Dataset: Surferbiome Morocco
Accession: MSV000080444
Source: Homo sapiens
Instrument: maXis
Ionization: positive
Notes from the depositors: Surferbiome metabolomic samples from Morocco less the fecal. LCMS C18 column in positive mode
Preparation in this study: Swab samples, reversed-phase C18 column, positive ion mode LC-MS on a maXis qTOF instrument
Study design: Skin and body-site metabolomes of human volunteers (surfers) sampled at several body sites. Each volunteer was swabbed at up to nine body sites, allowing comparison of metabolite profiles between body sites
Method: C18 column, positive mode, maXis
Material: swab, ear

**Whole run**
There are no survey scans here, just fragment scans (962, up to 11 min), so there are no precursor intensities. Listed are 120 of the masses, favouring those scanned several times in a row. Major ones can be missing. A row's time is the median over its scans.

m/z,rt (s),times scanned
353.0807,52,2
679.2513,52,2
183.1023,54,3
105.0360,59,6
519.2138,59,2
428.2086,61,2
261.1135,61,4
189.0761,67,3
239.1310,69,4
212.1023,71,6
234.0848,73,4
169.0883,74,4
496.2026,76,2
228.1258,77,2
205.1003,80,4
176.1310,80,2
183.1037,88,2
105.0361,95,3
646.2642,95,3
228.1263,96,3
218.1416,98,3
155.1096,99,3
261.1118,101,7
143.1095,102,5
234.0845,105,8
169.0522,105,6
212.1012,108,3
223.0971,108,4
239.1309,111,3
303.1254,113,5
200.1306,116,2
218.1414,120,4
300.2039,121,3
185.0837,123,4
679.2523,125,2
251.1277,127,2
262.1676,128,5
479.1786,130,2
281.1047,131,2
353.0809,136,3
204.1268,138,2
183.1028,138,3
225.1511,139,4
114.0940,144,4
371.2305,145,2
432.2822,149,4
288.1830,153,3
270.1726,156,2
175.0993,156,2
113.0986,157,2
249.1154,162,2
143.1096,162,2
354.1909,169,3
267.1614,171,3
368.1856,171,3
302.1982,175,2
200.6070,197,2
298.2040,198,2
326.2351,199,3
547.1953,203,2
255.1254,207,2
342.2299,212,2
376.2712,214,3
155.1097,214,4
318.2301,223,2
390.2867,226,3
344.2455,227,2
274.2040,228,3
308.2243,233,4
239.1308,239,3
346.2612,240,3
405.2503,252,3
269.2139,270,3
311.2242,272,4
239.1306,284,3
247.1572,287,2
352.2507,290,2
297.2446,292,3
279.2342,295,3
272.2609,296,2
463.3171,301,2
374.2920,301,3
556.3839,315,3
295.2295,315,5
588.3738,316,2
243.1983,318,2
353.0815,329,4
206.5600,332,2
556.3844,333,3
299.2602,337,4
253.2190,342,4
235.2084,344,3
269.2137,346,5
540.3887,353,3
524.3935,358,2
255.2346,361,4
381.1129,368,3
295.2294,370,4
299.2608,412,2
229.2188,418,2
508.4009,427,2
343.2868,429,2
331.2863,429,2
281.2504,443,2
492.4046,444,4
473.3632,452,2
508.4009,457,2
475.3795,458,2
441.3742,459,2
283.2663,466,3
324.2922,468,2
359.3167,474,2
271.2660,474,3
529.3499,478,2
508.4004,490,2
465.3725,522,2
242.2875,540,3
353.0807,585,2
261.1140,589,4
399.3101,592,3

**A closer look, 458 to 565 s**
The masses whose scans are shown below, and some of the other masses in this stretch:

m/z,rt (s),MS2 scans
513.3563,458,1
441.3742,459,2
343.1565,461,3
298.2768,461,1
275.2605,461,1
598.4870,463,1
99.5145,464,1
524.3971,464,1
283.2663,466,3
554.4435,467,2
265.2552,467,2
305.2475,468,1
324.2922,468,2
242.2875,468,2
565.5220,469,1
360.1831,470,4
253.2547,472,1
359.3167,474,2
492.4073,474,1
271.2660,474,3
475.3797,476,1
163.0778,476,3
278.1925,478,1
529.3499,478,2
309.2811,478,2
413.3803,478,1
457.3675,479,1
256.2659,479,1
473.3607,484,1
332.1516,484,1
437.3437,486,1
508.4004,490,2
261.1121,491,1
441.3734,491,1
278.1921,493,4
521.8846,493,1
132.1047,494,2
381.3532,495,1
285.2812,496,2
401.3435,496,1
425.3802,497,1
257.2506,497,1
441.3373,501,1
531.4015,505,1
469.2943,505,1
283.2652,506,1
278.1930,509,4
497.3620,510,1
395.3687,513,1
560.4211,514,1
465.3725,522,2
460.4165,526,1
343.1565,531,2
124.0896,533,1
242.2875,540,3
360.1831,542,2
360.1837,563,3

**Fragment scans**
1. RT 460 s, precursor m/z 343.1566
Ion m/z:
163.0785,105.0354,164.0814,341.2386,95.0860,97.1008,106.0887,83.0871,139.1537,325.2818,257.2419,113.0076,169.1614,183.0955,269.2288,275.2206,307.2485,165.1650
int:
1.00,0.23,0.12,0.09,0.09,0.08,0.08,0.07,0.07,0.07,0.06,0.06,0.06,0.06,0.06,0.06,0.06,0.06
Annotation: [M+H]+ of C20H22O5; best candidate, uncertain: Di(propylene glycol) dibenzoate, CC(COCC(C)OC(=O)c1ccccc1)OC(=O)c1ccccc1.
Peak formulas, by exact mass:
  163.0785 C10H11O2+
  105.0354 C7H5O+
  97.1008 C7H13+
  95.0860 C7H11+
  83.0871 C6H11+
Possible structures for C20H22O5 [M+H]+ (probability):
  Di(propylene glycol) dibenzoate, CC(COCC(C)OC(=O)c1ccccc1)OC(=O)c1ccccc1, p=0.54
  3-(3-benzoyloxypropoxy)propyl benzoate, O=C(OCCCOCCCOC(=O)c1ccccc1)c1ccccc1, p=0.07
  2-(2-benzoyloxypropoxy)propyl benzoate, CC(COC(=O)c1ccccc1)OCC(C)OC(=O)c1ccccc1, p=0.07
  none of these, p=0.32

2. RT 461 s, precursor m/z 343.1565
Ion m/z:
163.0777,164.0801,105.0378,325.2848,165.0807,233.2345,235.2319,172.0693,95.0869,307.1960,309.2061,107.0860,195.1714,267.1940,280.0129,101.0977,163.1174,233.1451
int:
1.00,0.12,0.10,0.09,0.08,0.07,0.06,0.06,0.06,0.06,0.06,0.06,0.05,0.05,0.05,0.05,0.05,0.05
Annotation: Likely Di(propylene glycol) dibenzoate, CC(COCC(C)OC(=O)c1ccccc1)OC(=O)c1ccccc1 (C20H22O5, [M+H]+).
Peak formulas, by exact mass:
  163.0777 C10H11O2+ (*CC(C)OC(=O)c1ccccc1)
  107.0860 C8H11+
  101.0977 C6H13O+
  95.0869 C7H11+
Possible structures for C20H22O5 [M+H]+ (probability):
  Di(propylene glycol) dibenzoate, CC(COCC(C)OC(=O)c1ccccc1)OC(=O)c1ccccc1, p=0.80
  2-(2-benzoyloxypropoxy)propyl benzoate, CC(COC(=O)c1ccccc1)OCC(C)OC(=O)c1ccccc1, p=0.07
  none of these, p=0.13

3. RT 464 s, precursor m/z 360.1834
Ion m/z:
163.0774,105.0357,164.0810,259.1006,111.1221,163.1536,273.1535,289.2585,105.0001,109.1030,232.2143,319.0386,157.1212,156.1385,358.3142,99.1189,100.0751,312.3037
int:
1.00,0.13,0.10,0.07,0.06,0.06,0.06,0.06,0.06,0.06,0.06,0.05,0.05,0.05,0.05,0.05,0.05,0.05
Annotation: Tentative composition C20H26NO5+.
Peak formulas, by exact mass:
  259.1006 C15H15O4+
  163.0774 C10H11O2+
  156.1385 C9H18NO+
  109.1030 C8H13+
  105.0357 C7H5O+
  100.0751 C5H10NO+
  99.1189 C7H15+

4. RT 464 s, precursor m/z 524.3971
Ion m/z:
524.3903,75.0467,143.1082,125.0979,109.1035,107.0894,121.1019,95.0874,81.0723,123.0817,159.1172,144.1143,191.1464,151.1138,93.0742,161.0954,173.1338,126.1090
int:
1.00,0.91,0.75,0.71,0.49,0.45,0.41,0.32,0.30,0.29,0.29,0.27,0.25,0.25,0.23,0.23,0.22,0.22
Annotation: Fragments with one fitting formula: 109.1035 C8H13+, 95.0874 C7H11+, 81.0723 C6H9+. Formula: undetermined. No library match.

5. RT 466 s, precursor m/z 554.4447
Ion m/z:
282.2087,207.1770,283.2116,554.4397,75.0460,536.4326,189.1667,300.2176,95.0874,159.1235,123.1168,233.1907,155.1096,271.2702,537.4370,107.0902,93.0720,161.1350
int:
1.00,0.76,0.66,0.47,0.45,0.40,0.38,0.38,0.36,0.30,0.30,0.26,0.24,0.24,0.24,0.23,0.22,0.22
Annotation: Neutral losses: H2O to 536.4326. Fragments with one fitting formula: 155.1096 C9H15O2+, 95.0874 C7H11+, 93.0720 C7H9+, 75.0460 C3H7O2+. Formula: undetermined. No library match.

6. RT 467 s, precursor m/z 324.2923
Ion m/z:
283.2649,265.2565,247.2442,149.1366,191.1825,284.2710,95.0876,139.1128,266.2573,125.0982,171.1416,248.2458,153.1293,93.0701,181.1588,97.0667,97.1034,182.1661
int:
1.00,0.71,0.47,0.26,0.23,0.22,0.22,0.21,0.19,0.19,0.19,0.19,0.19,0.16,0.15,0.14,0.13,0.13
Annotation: Tentative composition C20H38NO2+.
Peak formulas, by exact mass:
  283.2649 C18H35O2+
  265.2565 C18H33O+
  247.2442 C18H31+
  191.1825 C14H23+
  181.1588 C12H21O+
  153.1293 C10H17O+
  139.1128 C9H15O+
  125.0982 C8H13O+
  97.1034 C7H13+
  97.0667 C6H9O+
  95.0876 C7H11+
  93.0701 C7H9+

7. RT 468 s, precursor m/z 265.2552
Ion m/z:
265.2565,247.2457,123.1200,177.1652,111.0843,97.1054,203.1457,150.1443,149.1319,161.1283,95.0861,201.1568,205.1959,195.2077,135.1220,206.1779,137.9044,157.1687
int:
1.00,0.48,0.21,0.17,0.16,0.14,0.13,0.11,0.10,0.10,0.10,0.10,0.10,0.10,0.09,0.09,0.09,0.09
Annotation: The ion is C18H33O+.

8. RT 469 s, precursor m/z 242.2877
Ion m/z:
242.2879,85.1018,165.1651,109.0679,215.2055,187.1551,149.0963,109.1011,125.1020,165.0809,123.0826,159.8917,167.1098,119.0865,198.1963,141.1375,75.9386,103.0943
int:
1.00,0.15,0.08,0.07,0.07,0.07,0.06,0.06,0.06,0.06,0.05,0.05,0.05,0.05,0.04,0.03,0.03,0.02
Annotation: Tentative composition C16H36N+. A better scan would help confirm this.

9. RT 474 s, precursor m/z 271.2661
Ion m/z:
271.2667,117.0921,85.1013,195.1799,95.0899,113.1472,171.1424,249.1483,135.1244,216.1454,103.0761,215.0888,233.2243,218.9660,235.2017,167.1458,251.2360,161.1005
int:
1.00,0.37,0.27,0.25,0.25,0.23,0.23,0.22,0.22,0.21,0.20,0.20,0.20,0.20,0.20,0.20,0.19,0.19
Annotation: Tentative composition C17H35O2+. Some main peaks are unassigned, so the spectrum may be mixed.

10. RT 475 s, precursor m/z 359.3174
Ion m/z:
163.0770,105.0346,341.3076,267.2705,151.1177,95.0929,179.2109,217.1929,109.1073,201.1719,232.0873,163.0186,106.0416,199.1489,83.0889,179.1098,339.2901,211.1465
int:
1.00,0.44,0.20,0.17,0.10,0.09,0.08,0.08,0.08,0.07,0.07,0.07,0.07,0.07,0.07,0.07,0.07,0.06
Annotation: Tentative composition C21H43O4+.

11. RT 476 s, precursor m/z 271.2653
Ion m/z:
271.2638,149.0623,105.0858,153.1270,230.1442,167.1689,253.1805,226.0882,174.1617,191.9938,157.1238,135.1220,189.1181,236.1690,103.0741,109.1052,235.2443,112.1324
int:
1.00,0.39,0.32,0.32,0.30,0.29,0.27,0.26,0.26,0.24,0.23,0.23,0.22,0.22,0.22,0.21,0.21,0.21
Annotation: Tentative composition C17H35O2+. Some main peaks are unassigned, so the spectrum may be mixed.

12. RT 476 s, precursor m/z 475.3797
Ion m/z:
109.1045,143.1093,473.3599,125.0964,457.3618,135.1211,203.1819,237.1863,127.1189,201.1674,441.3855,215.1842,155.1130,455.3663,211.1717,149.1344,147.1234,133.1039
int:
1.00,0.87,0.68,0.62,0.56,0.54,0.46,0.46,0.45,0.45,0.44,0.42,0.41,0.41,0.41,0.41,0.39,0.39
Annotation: The ion is C30H51O4+. This ion alone may not settle the call.

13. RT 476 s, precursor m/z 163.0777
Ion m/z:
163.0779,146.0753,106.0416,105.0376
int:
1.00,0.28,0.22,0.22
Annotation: The ion is C10H11O2+. A better scan would help confirm this.
Possible structures (probability):
  Allyl benzoate, C=CCOC(=O)c1ccccc1 as [M+H]+, p=0.23
  Benzoylacetone, CC(=O)CC(=O)c1ccccc1 as [M+H]+, p=0.19
  3-hydroxypropyl benzoate, O=C(OCCCO)c1ccccc1 as [M+H-H2O]+, p=0.03
  cyclopropyl benzoate, O=C(OC1CC1)c1ccccc1 as [M+H]+, p=0.03
  none of these, p=0.52

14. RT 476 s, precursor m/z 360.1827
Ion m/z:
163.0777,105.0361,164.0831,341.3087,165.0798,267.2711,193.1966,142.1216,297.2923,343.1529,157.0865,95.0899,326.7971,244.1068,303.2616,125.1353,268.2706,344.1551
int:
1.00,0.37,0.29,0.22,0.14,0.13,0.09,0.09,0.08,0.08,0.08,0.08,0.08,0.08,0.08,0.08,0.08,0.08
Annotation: Tentative composition C20H26NO5+.
Peak formulas, by exact mass:
  344.1551 C19H22NO5+
  163.0777 C10H11O2+
  157.0865 C8H13O3+
  105.0361 C7H5O+

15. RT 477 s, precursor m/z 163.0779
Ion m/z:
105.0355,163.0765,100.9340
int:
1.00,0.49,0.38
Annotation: Tentative composition C10H11O2+. A better scan would help confirm this.
Peak formulas, by exact mass:
  163.0765 C10H11O2+ precursor
  105.0355 C7H5O+
Possible structures (probability):
  Allyl benzoate, C=CCOC(=O)c1ccccc1 as [M+H]+, p=0.23
  Benzoylacetone, CC(=O)CC(=O)c1ccccc1 as [M+H]+, p=0.19
  3-hydroxypropyl benzoate, O=C(OCCCO)c1ccccc1 as [M+H-H2O]+, p=0.03
  cyclopropyl benzoate, O=C(OC1CC1)c1ccccc1 as [M+H]+, p=0.03
  none of these, p=0.52

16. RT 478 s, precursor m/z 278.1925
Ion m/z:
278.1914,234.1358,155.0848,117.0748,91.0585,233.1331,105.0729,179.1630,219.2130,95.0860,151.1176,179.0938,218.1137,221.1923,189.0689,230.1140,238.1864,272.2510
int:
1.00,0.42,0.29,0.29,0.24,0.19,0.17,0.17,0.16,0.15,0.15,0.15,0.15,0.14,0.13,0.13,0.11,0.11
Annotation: The ion is C20H24N+. Some main peaks are unassigned, so the spectrum may be mixed.

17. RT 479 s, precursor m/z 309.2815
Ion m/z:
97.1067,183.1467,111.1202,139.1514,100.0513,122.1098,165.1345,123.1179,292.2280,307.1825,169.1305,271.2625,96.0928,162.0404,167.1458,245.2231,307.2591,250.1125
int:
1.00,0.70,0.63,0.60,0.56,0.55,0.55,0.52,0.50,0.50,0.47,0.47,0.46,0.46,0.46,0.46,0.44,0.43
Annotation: Tentative composition C20H37O2+. Some main peaks are unassigned, so the spectrum may be mixed.

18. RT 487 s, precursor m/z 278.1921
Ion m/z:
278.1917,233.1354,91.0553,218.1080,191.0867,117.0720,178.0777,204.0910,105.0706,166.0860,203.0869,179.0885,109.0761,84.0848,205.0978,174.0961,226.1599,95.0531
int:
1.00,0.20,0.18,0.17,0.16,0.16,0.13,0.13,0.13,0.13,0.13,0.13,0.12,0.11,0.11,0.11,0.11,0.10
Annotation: The ion is C20H24N+.

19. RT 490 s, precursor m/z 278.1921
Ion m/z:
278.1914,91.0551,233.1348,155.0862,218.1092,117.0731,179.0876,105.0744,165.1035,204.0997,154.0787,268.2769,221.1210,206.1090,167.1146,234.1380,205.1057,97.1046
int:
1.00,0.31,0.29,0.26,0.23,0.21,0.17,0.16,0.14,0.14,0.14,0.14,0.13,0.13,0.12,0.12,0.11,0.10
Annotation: The ion is C20H24N+.

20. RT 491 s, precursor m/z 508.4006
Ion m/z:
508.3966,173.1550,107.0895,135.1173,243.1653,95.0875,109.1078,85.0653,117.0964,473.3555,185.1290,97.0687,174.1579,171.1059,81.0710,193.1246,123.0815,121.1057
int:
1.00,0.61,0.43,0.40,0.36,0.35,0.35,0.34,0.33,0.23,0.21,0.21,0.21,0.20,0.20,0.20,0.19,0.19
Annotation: Fragments with one fitting formula: 95.0875 C7H11+, 81.0710 C6H9+. Formula: undetermined. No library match.

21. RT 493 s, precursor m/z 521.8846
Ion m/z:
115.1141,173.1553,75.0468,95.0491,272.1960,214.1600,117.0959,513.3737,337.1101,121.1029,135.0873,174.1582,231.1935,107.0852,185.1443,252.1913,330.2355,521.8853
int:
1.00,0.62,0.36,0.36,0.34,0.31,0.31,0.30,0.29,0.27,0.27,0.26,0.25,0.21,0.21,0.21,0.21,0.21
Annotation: Fragments with one fitting formula: 121.1029 C9H13+, 115.1141 C7H15O+. Formula: undetermined. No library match.

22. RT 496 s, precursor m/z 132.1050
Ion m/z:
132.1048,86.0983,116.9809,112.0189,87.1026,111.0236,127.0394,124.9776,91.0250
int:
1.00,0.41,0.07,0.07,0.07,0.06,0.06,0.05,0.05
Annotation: Neutral losses: CH2O2 to 86.0983. Fragments with one fitting formula: 86.0983 C5H12N+. Formula: undetermined. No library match.

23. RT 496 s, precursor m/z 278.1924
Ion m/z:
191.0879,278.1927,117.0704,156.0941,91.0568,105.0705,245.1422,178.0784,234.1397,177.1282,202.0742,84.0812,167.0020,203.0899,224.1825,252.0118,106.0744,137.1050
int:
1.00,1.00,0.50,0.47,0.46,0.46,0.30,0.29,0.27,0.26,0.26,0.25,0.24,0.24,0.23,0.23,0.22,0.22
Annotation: The ion is C20H24N+.

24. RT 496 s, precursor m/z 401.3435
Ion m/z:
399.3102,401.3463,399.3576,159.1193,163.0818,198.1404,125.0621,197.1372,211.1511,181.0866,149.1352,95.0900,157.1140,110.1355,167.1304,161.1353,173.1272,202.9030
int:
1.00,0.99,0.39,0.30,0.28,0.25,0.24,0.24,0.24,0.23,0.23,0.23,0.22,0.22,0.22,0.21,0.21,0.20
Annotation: Tentative composition C27H45O2+. Some main peaks are unassigned, so the spectrum may be mixed.

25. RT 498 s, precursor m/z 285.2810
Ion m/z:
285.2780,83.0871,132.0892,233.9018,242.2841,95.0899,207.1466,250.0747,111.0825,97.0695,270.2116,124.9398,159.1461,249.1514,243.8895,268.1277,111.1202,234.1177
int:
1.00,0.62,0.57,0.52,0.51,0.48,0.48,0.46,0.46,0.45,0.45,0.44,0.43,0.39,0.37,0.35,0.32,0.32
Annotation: Tentative composition C18H37O2+. Some main peaks are unassigned, so the spectrum may be mixed.

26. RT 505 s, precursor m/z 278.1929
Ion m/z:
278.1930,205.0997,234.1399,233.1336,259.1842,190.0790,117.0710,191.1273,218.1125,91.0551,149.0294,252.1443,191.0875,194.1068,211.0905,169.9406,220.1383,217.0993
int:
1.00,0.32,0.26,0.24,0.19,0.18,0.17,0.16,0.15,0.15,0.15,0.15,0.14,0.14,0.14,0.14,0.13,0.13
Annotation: Tentative composition C20H24N+.

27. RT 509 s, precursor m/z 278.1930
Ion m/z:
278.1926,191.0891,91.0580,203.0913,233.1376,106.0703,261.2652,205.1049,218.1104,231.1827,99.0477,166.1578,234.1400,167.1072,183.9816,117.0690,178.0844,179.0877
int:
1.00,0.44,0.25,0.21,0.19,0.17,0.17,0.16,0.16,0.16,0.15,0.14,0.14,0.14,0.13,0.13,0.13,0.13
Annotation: The ion is C20H24N+.

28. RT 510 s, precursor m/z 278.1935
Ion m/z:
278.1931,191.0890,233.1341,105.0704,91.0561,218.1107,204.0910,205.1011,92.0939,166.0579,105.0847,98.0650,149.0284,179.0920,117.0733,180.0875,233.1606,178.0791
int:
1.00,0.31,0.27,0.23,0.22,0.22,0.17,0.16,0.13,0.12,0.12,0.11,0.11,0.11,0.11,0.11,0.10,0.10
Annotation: The ion is C20H24N+.

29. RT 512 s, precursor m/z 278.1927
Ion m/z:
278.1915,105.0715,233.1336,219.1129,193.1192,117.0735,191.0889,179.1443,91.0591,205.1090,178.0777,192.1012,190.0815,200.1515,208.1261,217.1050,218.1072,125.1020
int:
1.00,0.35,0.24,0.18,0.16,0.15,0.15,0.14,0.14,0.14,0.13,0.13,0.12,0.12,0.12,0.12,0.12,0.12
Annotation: The ion is C20H24N+.

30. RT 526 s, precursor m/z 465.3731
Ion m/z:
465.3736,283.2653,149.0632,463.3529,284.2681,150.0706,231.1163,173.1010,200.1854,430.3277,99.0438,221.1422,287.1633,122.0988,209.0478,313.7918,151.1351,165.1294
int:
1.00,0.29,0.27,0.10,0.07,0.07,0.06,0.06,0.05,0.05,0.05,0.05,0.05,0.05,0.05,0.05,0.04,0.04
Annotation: Fragments with one fitting formula: 122.0988 C8H12N+. Formula: undetermined. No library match.

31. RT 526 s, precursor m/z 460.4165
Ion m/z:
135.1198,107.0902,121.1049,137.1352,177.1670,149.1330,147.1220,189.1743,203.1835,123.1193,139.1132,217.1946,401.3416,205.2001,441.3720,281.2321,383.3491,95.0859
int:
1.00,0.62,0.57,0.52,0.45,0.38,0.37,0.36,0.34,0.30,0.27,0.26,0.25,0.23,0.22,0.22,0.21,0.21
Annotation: Neutral losses: C3H9N to 401.3416. Fragments with one fitting formula: 137.1352 C10H17+, 123.1193 C9H15+. Formula: undetermined. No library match.

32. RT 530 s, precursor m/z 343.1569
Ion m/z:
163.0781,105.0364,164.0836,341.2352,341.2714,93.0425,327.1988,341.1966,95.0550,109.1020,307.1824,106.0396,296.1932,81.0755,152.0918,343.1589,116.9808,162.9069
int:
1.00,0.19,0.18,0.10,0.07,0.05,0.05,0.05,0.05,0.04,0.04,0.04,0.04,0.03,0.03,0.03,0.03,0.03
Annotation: [M+H]+ of C20H22O5; a weak lead is Di(propylene glycol) dibenzoate, CC(COCC(C)OC(=O)c1ccccc1)OC(=O)c1ccccc1 or something close to it. A better scan would help confirm this.
Peak formulas, by exact mass:
  343.1589 C20H23O5+ precursor
  163.0781 C10H11O2+
  109.1020 C8H13+
Possible structures for C20H22O5 [M+H]+ (probability):
  Di(propylene glycol) dibenzoate, CC(COCC(C)OC(=O)c1ccccc1)OC(=O)c1ccccc1, p=0.35
  3-(3-benzoyloxypropoxy)propyl benzoate, O=C(OCCCOCCCOC(=O)c1ccccc1)c1ccccc1, p=0.07
  2-(2-benzoyloxypropoxy)propyl benzoate, CC(COC(=O)c1ccccc1)OCC(C)OC(=O)c1ccccc1, p=0.06
  none of these, p=0.52

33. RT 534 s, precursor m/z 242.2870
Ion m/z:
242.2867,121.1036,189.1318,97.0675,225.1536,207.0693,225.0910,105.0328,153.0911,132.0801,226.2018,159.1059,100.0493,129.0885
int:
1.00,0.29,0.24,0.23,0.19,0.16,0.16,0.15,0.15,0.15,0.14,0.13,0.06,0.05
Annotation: Tentative composition C16H36N+. A better scan would help confirm this.

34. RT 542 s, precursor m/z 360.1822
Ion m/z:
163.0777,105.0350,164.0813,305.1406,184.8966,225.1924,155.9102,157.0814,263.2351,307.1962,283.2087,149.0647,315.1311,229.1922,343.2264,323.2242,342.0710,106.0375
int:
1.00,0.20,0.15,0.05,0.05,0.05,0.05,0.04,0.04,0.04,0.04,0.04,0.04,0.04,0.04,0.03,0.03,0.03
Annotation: Tentative composition C20H26NO5+. A better scan would help confirm this.
Peak formulas, by exact mass:
  305.1406 C17H21O5+
  163.0777 C10H11O2+
  105.0350 C7H5O+

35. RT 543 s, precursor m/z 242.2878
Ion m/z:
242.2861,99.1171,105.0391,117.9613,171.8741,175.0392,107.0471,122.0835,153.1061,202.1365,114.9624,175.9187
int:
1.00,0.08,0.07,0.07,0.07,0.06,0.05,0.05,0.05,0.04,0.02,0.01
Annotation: Tentative composition C16H36N+. A better scan would help confirm this.

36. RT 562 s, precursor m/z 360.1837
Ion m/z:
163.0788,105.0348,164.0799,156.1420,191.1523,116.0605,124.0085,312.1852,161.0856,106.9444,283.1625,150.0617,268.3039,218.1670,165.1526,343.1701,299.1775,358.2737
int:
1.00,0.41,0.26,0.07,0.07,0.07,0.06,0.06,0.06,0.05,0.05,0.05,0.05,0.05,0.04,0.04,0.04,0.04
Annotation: The ion is C20H26NO5+. A better scan would help confirm this. Some main peaks are unassigned, so the spectrum may be mixed.

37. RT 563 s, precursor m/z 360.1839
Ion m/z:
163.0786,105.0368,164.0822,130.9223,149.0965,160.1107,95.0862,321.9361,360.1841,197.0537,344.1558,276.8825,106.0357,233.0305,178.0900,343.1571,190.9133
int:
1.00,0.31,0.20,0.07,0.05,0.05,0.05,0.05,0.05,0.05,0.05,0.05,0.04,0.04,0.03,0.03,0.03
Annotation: The ion is C20H26NO5+. A better scan would help confirm this. Some main peaks are unassigned, so the spectrum may be mixed.

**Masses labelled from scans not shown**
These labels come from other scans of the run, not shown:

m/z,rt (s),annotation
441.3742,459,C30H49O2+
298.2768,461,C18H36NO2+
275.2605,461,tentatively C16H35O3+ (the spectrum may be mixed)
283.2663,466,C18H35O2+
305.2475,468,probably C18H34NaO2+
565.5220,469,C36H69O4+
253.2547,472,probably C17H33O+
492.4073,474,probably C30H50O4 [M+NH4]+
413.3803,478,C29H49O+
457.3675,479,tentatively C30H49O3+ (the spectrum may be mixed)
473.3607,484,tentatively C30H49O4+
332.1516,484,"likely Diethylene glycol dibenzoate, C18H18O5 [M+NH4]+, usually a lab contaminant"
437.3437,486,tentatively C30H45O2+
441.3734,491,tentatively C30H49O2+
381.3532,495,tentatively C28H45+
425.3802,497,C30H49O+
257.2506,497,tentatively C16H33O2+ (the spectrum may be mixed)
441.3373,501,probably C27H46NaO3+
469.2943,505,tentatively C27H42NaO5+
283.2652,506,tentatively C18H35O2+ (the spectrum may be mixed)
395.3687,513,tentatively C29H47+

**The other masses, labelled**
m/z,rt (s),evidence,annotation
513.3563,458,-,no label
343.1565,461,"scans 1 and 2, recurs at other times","likely Di(propylene glycol) dibenzoate, C20H22O5 [M+H]+, usually a lab contaminant (perhaps background, or a peak's tail)"
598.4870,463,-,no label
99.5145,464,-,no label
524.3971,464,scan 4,no label
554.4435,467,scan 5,no label
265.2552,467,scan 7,probably C18H33O+
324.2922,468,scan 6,tentatively C20H38NO2+
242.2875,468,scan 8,tentatively C16H36N+
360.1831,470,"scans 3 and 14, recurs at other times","tentatively C20H26NO5+ (perhaps background, or a peak's tail)"
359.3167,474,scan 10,tentatively C21H43O4+
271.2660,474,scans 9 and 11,tentatively C17H35O2+ (the spectrum may be mixed)
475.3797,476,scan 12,probably C30H51O4+
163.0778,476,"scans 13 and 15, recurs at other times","probably C10H11O2+ (perhaps background, or a peak's tail)"
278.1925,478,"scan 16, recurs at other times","probably C20H24N+ (the spectrum may be mixed) (perhaps background, or a peak's tail)"
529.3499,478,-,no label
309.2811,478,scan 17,tentatively C20H37O2+ (the spectrum may be mixed)
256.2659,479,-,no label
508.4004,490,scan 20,no label
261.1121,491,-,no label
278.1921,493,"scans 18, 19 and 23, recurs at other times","probably C20H24N+ (perhaps background, or a peak's tail)"
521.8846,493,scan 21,no label
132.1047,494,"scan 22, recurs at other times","no label (perhaps background, or a peak's tail)"
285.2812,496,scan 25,tentatively C18H37O2+ (the spectrum may be mixed)
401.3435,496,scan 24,tentatively C27H45O2+ (the spectrum may be mixed)
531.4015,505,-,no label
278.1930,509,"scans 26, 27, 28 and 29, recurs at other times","tentatively C20H24N+ (perhaps background, or a peak's tail)"
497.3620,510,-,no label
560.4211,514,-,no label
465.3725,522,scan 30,no label
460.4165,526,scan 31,no label
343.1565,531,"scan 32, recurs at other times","tentatively Di(propylene glycol) dibenzoate or an isomer, C20H22O5 [M+H]+, usually a lab contaminant (perhaps background, or a peak's tail)"
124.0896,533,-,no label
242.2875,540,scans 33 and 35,tentatively C16H36N+
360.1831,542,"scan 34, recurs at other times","tentatively C20H26NO5+ (perhaps background, or a peak's tail)"
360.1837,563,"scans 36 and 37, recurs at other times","probably C20H26NO5+ (the spectrum may be mixed) (perhaps background, or a peak's tail)"